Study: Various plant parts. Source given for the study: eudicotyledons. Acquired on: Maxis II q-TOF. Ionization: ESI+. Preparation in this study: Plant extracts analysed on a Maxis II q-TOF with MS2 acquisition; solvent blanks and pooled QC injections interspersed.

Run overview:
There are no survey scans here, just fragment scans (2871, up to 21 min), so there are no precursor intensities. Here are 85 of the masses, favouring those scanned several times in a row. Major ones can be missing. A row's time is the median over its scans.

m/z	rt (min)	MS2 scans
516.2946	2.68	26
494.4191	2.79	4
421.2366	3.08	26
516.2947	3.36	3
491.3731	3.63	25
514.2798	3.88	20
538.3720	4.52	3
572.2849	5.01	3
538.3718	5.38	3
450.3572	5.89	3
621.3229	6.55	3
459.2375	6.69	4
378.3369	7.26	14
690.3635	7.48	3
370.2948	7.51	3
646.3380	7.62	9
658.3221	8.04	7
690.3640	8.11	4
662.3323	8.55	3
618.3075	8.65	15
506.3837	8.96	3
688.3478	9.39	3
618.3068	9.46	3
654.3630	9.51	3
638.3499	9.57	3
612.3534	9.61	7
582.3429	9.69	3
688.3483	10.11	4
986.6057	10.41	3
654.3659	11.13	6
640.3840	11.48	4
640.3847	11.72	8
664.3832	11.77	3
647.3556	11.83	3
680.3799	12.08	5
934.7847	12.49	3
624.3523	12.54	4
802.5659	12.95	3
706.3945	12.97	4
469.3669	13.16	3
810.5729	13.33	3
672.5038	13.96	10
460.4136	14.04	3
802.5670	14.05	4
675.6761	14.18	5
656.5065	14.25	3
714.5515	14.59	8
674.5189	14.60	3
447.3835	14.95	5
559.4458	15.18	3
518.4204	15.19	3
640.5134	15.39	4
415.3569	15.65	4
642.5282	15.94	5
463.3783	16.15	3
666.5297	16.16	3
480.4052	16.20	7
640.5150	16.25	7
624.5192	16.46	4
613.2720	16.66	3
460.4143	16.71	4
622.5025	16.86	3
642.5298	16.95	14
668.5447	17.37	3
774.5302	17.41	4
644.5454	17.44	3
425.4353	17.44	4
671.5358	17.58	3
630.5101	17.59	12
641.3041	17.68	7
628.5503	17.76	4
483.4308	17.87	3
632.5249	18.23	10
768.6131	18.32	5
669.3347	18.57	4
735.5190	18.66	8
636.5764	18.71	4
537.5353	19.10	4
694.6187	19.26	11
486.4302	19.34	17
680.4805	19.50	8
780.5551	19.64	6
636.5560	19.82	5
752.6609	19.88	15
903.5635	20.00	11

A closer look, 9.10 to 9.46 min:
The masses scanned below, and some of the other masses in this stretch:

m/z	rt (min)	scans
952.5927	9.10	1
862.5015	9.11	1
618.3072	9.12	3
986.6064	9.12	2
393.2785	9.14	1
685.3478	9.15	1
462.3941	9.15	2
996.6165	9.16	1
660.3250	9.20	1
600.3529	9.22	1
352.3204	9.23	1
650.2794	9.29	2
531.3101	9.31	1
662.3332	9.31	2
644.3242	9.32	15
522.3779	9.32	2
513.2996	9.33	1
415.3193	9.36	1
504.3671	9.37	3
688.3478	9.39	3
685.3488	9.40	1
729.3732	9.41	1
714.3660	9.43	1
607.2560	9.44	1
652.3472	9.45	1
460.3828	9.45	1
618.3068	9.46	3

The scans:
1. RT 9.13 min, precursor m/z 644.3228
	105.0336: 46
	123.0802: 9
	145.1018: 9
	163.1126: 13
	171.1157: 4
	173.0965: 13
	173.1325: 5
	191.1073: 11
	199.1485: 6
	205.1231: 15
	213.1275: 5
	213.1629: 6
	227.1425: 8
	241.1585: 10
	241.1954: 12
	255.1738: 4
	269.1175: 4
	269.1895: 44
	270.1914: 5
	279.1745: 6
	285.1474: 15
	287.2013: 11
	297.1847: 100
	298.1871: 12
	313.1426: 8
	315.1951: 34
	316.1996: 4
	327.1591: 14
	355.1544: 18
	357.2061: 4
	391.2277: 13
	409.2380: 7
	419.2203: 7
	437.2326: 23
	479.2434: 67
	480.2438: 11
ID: Tentative composition C38H46NO8+. Confidence 0.80.
Peaks: 105.0336 C7H5O+; 123.0802 C8H11O+; 171.1157 C13H15+; 173.0965 C12H13O+; 173.1325 C13H17+; 199.1485 C15H19+; 213.1275 C15H17O+; 213.1629 C16H21+; 227.1425 C16H19O+; 241.1585 C17H21O+; 241.1954 C18H25+; 255.1738 C18H23O+; 269.1175 C17H17O3+; 269.1895 C19H25O+; 279.1745 C20H23O+; 285.1474 C18H21O3+; 287.2013 C19H27O2+; 297.1847 C20H25O2+; 313.1426 C19H21O4+; 315.1951 C20H27O3+; 327.1591 C20H23O4+; 355.1544 C21H23O5+; 357.2061 C22H29O4+; 419.2203 C27H31O4+; 437.2326 C27H33O5+

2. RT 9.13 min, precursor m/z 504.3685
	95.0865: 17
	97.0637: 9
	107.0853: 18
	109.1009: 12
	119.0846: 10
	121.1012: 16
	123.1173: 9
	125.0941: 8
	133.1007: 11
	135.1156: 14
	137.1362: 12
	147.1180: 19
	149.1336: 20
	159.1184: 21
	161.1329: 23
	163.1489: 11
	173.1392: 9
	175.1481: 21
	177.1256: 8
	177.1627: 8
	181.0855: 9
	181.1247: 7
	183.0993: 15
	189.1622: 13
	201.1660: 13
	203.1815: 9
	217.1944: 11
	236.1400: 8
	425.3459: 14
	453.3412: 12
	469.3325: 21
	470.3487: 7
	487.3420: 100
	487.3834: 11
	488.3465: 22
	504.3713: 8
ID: Tentative composition C30H50NO5+. Confidence 0.73.
Peaks: 97.0637 C6H9O+; 107.0853 C8H11+; 109.1009 C8H13+; 119.0846 C9H11+; 123.1173 C9H15+; 135.1156 C10H15+; 161.1329 C12H17+; 175.1481 C13H19+; 177.1256 C12H17O+; 177.1627 C13H21+; 181.0855 C10H13O3+; 189.1622 C14H21+; 217.1944 C16H25+; 453.3412 C26H47NO5+•; 469.3325 C30H45O4+; 487.3420 C30H47O5+; 504.3713 C30H50NO5+ (precursor)

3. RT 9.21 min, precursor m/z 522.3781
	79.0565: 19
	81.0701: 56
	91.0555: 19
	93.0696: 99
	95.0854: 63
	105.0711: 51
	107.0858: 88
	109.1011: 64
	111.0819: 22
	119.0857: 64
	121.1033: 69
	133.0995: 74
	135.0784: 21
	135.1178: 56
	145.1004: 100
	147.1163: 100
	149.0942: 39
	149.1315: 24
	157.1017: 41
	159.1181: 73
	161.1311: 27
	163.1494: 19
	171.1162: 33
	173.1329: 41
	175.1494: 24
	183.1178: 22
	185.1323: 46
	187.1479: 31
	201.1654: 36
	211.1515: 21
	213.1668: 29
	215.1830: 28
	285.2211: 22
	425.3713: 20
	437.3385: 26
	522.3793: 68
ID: Tentative composition C30H52NO6+. Confidence 0.80.
Peaks: 81.0701 C6H9+; 93.0696 C7H9+; 95.0854 C7H11+; 107.0858 C8H11+; 109.1011 C8H13+; 119.0857 C9H11+; 145.1004 C11H13+; 147.1163 C11H15+; 149.1315 C11H17+; 161.1311 C12H17+; 171.1162 C13H15+; 173.1329 C13H17+; 185.1323 C14H17+; 187.1479 C14H19+; 285.2211 C20H29O+; 522.3793 C30H52NO6+ (precursor)

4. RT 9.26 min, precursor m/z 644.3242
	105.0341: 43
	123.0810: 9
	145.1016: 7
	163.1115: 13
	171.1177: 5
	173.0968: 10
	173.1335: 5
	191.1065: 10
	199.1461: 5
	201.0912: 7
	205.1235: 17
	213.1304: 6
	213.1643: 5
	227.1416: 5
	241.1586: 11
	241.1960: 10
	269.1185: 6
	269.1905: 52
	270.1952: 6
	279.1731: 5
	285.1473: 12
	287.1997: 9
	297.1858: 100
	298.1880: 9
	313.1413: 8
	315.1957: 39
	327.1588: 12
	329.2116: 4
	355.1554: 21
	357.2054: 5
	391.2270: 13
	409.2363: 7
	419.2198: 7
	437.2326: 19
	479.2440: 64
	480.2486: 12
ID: Tentative composition C38H46NO8+. Confidence 0.80.
Peaks: 105.0341 C7H5O+; 123.0810 C8H11O+; 145.1016 C11H13+; 163.1115 C11H15O+; 191.1065 C12H15O2+; 201.0912 C13H13O2+; 213.1643 C16H21+; 227.1416 C16H19O+; 241.1586 C17H21O+; 269.1905 C19H25O+; 279.1731 C20H23O+; 285.1473 C18H21O3+; 287.1997 C19H27O2+; 297.1858 C20H25O2+; 313.1413 C19H21O4+; 315.1957 C20H27O3+; 327.1588 C20H23O4+; 329.2116 C21H29O3+; 355.1554 C24H21NO2+•; 357.2054 C22H29O4+; 391.2270 C26H31O3+; 409.2363 C26H33O4+; 419.2198 C27H31O4+; 437.2326 C27H33O5+

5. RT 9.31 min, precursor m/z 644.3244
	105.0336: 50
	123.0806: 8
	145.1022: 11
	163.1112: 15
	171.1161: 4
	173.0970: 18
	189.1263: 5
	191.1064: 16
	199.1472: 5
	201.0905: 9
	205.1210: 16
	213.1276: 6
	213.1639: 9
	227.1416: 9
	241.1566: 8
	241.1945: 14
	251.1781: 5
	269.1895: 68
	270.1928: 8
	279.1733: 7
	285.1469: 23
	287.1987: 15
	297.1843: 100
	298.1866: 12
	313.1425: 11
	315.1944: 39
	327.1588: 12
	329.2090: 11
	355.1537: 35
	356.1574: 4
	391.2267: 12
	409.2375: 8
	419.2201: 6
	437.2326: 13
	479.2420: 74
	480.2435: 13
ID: C38H46NO8+; most likely C38H42O8 as [M+NH4]+. No structure assigned. Confidence 0.80.
Peaks: 105.0336 C7H5O+; 123.0806 C8H11O+; 163.1112 C11H15O+; 171.1161 C13H15+; 189.1263 C13H17O+; 191.1064 C12H15O2+; 199.1472 C15H19+; 201.0905 C13H13O2+; 205.1210 C13H17O2+; 213.1276 C15H17O+; 213.1639 C16H21+; 227.1416 C16H19O+; 241.1566 C17H21O+; 241.1945 C18H25+; 251.1781 C19H23+; 269.1895 C19H25O+; 279.1733 C20H23O+; 285.1469 C18H21O3+; 287.1987 C19H27O2+; 297.1843 C20H25O2+; 313.1425 C19H21O4+; 315.1944 C20H27O3+; 327.1588 C20H23O4+; 329.2090 C21H29O3+; 355.1537 C21H23O5+; 391.2267 C26H31O3+; 409.2375 C26H33O4+; 419.2201 C27H31O4+; 437.2326 C27H33O5+; 479.2420 C29H35O6+

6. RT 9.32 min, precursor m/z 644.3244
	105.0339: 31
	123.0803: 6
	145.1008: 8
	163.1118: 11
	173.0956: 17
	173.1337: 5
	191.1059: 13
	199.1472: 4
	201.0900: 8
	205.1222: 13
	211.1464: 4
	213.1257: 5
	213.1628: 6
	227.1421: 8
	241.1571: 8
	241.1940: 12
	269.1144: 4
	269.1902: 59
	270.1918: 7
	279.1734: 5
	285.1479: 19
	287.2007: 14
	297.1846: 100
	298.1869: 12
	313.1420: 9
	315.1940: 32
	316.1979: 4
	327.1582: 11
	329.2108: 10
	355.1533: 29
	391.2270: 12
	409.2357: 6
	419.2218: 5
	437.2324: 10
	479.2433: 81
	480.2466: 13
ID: Tentative composition C38H46NO8+. Confidence 0.80.
Peaks: 105.0339 C7H5O+; 123.0803 C8H11O+; 145.1008 C11H13+; 163.1118 C11H15O+; 173.0956 C12H13O+; 191.1059 C12H15O2+; 201.0900 C13H13O2+; 205.1222 C13H17O2+; 213.1257 C15H17O+; 213.1628 C16H21+; 227.1421 C16H19O+; 241.1571 C17H21O+; 241.1940 C18H25+; 269.1902 C19H25O+; 279.1734 C20H23O+; 285.1479 C18H21O3+; 287.2007 C19H27O2+; 297.1846 C20H25O2+; 313.1420 C19H21O4+; 315.1940 C20H27O3+; 327.1582 C20H23O4+; 329.2108 C21H29O3+; 355.1533 C21H23O5+; 391.2270 C26H31O3+; 409.2357 C26H33O4+; 419.2218 C27H31O4+; 437.2324 C27H33O5+

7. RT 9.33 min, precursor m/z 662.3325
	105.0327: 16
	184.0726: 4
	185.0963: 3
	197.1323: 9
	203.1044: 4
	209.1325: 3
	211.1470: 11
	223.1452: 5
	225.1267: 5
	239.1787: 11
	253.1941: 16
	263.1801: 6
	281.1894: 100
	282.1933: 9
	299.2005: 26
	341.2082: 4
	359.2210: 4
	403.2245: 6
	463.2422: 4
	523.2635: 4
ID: Tentative composition C38H48NO9+. This ion alone may not settle the call. Confidence 0.65.
Peaks: 105.0327 C7H5O+; 197.1323 C15H17+; 211.1470 C16H19+; 225.1267 C16H17O+; 239.1787 C18H23+; 253.1941 C19H25+; 263.1801 C20H23+; 281.1894 C20H25O+; 299.2005 C20H27O2+; 341.2082 C22H29O3+; 403.2245 C27H31O3+

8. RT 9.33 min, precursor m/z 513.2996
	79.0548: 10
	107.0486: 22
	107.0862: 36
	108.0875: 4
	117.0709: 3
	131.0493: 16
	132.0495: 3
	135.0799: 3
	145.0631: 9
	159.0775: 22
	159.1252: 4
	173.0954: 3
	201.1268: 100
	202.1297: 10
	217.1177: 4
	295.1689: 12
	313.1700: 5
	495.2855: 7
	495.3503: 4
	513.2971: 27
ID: Small ions: 107.0862 C8H11+, 79.0548 C6H7+. No formula scored well. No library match.

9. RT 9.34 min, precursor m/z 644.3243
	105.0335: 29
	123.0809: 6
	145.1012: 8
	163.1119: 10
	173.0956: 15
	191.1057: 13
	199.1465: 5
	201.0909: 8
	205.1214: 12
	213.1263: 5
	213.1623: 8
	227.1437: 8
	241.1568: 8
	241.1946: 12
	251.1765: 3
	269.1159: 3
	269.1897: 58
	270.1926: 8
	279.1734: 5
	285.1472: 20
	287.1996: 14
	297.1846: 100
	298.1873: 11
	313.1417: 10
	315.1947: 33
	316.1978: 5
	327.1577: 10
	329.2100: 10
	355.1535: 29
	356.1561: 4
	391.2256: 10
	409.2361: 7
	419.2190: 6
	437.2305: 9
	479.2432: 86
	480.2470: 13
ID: C38H46NO8+; most likely C38H42O8 as [M+NH4]+. No structure assigned. Confidence 0.80.
Peaks: 105.0335 C7H5O+; 123.0809 C8H11O+; 145.1012 C11H13+; 163.1119 C11H15O+; 173.0956 C12H13O+; 191.1057 C12H15O2+; 199.1465 C15H19+; 201.0909 C13H13O2+; 205.1214 C13H17O2+; 213.1263 C15H17O+; 213.1623 C16H21+; 227.1437 C16H19O+; 241.1568 C17H21O+; 241.1946 C18H25+; 269.1897 C19H25O+; 279.1734 C20H23O+; 285.1472 C18H21O3+; 287.1996 C19H27O2+; 297.1846 C20H25O2+; 313.1417 C19H21O4+; 315.1947 C20H27O3+; 327.1577 C20H23O4+; 329.2100 C21H29O3+; 355.1535 C21H23O5+; 391.2256 C26H31O3+; 409.2361 C26H33O4+; 419.2190 C27H31O4+; 437.2305 C27H33O5+; 479.2432 C29H35O6+

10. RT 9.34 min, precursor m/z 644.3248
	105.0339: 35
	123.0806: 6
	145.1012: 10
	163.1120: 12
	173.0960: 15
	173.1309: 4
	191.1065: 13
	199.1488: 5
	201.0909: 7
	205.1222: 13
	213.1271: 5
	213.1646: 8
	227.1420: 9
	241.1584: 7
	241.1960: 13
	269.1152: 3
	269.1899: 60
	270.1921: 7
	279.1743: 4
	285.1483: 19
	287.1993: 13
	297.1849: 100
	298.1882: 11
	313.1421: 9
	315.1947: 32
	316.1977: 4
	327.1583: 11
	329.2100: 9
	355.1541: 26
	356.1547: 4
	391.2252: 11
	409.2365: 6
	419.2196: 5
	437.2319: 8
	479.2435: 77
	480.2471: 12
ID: Tentative composition C38H46NO8+. Confidence 0.80.
Peaks: 105.0339 C7H5O+; 123.0806 C8H11O+; 145.1012 C11H13+; 163.1120 C11H15O+; 173.0960 C12H13O+; 191.1065 C12H15O2+; 201.0909 C13H13O2+; 205.1222 C13H17O2+; 213.1271 C15H17O+; 227.1420 C16H19O+; 241.1584 C17H21O+; 269.1899 C19H25O+; 279.1743 C20H23O+; 285.1483 C18H21O3+; 287.1993 C19H27O2+; 297.1849 C20H25O2+; 313.1421 C19H21O4+; 315.1947 C20H27O3+; 327.1583 C20H23O4+; 329.2100 C21H29O3+; 355.1541 C21H23O5+; 391.2252 C26H31O3+; 409.2365 C26H33O4+; 419.2196 C27H31O4+; 437.2319 C27H33O5+

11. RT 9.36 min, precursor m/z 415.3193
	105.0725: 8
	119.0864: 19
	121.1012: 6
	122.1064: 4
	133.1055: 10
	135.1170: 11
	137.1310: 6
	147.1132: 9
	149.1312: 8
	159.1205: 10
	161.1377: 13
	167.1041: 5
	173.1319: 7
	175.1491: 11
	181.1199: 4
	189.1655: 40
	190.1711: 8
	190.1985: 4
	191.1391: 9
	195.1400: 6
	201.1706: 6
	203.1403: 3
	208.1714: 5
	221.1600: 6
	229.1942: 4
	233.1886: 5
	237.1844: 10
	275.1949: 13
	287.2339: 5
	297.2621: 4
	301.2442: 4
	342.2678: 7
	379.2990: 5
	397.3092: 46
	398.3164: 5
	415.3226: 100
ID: Precursor loses H2O to 397.3092, 2 H2O to 379.2990. Small ions: 173.1319 C13H17+, 149.1312 C11H17+, 135.1170 C10H15+. No formula scored well. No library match.

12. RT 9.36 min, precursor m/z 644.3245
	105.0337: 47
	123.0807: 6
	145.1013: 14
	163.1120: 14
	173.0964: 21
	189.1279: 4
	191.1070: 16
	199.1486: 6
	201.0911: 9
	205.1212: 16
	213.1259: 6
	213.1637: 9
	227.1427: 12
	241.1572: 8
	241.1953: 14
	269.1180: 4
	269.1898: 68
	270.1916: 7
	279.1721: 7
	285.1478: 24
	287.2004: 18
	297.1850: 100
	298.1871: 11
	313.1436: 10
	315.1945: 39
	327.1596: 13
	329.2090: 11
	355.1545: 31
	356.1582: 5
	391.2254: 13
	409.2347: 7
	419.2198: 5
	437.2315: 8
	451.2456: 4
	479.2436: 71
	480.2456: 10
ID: Tentative composition C38H46NO8+. Confidence 0.80.
Peaks: 105.0337 C7H5O+; 123.0807 C8H11O+; 145.1013 C11H13+; 163.1120 C11H15O+; 173.0964 C12H13O+; 191.1070 C12H15O2+; 199.1486 C15H19+; 201.0911 C13H13O2+; 205.1212 C13H17O2+; 213.1259 C15H17O+; 213.1637 C16H21+; 227.1427 C16H19O+; 241.1572 C17H21O+; 241.1953 C18H25+; 269.1180 C17H17O3+; 269.1898 C19H25O+; 279.1721 C20H23O+; 285.1478 C18H21O3+; 287.2004 C19H27O2+; 297.1850 C20H25O2+; 313.1436 C19H21O4+; 315.1945 C20H27O3+; 327.1596 C20H23O4+; 329.2090 C21H29O3+; 355.1545 C21H23O5+; 391.2254 C26H31O3+; 409.2347 C26H33O4+; 419.2198 C27H31O4+; 437.2315 C27H33O5+; 451.2456 C28H35O5+

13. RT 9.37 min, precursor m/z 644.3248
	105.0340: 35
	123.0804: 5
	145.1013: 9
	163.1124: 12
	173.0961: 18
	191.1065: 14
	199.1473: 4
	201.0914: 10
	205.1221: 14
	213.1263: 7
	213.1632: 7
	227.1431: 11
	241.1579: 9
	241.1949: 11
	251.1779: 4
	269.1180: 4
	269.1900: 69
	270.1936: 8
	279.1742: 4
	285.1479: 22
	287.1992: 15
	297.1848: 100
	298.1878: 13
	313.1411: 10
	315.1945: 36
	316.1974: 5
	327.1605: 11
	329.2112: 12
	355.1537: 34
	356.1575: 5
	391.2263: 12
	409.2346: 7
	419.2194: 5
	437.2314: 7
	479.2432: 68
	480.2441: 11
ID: C38H46NO8+; most likely C38H42O8 as [M+NH4]+. No structure assigned. Confidence 0.80.
Peaks: 105.0340 C7H5O+; 123.0804 C8H11O+; 145.1013 C11H13+; 173.0961 C12H13O+; 191.1065 C12H15O2+; 199.1473 C15H19+; 201.0914 C13H13O2+; 205.1221 C13H17O2+; 213.1263 C15H17O+; 213.1632 C16H21+; 227.1431 C16H19O+; 241.1579 C17H21O+; 241.1949 C18H25+; 251.1779 C19H23+; 269.1180 C17H17O3+; 269.1900 C19H25O+; 285.1479 C18H21O3+; 287.1992 C19H27O2+; 297.1848 C20H25O2+; 313.1411 C19H21O4+; 315.1945 C20H27O3+; 327.1605 C23H21NO+•; 329.2112 C21H29O3+; 355.1537 C21H23O5+; 391.2263 C26H31O3+; 409.2346 C26H33O4+; 419.2194 C27H31O4+; 437.2314 C27H33O5+; 479.2432 C29H35O6+

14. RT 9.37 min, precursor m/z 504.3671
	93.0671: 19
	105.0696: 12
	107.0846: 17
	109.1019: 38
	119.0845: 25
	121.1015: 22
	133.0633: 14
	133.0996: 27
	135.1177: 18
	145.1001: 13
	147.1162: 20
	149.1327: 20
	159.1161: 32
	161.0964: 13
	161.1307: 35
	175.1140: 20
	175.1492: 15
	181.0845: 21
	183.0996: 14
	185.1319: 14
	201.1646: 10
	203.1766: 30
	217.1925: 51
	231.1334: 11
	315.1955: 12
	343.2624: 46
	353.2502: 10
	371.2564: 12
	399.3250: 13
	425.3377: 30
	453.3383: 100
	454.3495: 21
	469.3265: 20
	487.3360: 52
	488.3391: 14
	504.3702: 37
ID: Ion formula C30H50NO5+; adduct and structure open. A better scan would help confirm this.

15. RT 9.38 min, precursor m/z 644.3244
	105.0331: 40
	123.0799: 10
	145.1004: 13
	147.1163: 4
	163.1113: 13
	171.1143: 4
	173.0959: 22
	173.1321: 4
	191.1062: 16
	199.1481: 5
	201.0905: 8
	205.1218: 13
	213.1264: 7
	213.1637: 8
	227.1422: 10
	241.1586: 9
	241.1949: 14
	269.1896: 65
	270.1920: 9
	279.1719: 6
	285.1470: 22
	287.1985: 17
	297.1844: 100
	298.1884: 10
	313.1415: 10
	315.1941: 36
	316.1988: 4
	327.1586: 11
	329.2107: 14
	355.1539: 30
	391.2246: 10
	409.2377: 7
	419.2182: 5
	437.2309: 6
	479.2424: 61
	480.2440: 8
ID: C38H46NO8+; most likely C38H42O8 as [M+NH4]+. No structure assigned. Confidence 0.80.
Peaks: 105.0331 C7H5O+; 123.0799 C8H11O+; 145.1004 C11H13+; 163.1113 C11H15O+; 173.0959 C12H13O+; 191.1062 C12H15O2+; 199.1481 C15H19+; 201.0905 C13H13O2+; 205.1218 C13H17O2+; 213.1264 C15H17O+; 213.1637 C16H21+; 227.1422 C16H19O+; 241.1586 C17H21O+; 241.1949 C18H25+; 269.1896 C19H25O+; 279.1719 C20H23O+; 285.1470 C18H21O3+; 287.1985 C19H27O2+; 297.1844 C20H25O2+; 313.1415 C19H21O4+; 315.1941 C20H27O3+; 327.1586 C20H23O4+; 329.2107 C21H29O3+; 355.1539 C21H23O5+; 391.2246 C26H31O3+; 409.2377 C26H33O4+; 419.2182 C27H31O4+; 437.2309 C27H33O5+; 479.2424 C29H35O6+

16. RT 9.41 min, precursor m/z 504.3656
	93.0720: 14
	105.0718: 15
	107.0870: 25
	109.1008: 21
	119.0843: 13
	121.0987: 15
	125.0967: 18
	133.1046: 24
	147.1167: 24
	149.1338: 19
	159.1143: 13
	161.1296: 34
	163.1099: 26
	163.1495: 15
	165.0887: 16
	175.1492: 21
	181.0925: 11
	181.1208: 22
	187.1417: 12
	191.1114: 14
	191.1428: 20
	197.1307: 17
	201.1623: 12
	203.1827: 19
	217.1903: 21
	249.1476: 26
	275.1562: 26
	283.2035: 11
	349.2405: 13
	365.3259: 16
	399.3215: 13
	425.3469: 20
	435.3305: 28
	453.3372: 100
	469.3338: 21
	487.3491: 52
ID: Tentative composition C30H50NO5+.

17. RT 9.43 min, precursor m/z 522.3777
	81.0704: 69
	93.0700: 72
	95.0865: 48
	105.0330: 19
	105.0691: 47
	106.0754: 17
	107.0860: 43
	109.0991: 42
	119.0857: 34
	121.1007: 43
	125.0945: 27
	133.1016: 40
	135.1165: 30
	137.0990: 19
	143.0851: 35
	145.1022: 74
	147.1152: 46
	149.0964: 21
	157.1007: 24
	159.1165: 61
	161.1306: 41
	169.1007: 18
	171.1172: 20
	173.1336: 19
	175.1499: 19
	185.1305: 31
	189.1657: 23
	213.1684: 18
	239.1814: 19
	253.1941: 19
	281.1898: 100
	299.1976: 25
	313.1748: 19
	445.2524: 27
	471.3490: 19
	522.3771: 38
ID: Tentative composition C30H52NO6+. Confidence 0.85.
Peaks: 81.0704 C6H9+; 93.0700 C7H9+; 105.0330 C7H5O+; 105.0691 C8H9+; 107.0860 C8H11+; 119.0857 C9H11+; 135.1165 C10H15+; 143.0851 C11H11+; 147.1152 C11H15+; 149.0964 C10H13O+; 157.1007 C12H13+; 159.1165 C12H15+; 169.1007 C13H13+; 171.1172 C13H15+; 253.1941 C19H25+; 281.1898 C20H25O+; 522.3771 C30H52NO6+ (precursor)

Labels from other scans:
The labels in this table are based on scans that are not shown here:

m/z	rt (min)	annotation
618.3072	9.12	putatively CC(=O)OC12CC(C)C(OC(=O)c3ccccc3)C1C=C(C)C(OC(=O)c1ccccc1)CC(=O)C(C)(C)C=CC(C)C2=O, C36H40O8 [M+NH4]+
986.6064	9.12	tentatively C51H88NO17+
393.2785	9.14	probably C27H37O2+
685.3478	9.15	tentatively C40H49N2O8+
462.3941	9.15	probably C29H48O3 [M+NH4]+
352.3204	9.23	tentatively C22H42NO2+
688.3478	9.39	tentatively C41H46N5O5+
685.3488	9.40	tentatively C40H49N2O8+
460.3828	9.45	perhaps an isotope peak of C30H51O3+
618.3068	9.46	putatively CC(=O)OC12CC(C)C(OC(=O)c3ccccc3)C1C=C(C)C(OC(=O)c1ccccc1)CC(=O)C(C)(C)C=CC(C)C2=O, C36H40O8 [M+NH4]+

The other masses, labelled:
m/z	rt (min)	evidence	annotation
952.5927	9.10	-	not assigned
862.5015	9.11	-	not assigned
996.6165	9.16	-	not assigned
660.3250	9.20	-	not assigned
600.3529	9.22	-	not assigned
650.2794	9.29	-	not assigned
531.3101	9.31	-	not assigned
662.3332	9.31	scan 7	tentatively C38H48NO9+
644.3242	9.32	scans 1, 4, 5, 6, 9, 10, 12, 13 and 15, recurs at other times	probably C38H42O8 [M+NH4]+ (perhaps background, or a peak's tail)
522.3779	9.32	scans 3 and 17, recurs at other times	tentatively C30H52NO6+ (perhaps background, or a peak's tail)
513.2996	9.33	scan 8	not assigned
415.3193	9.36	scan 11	not assigned
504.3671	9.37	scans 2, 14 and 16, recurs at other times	tentatively C30H50NO5+ (perhaps background, or a peak's tail)
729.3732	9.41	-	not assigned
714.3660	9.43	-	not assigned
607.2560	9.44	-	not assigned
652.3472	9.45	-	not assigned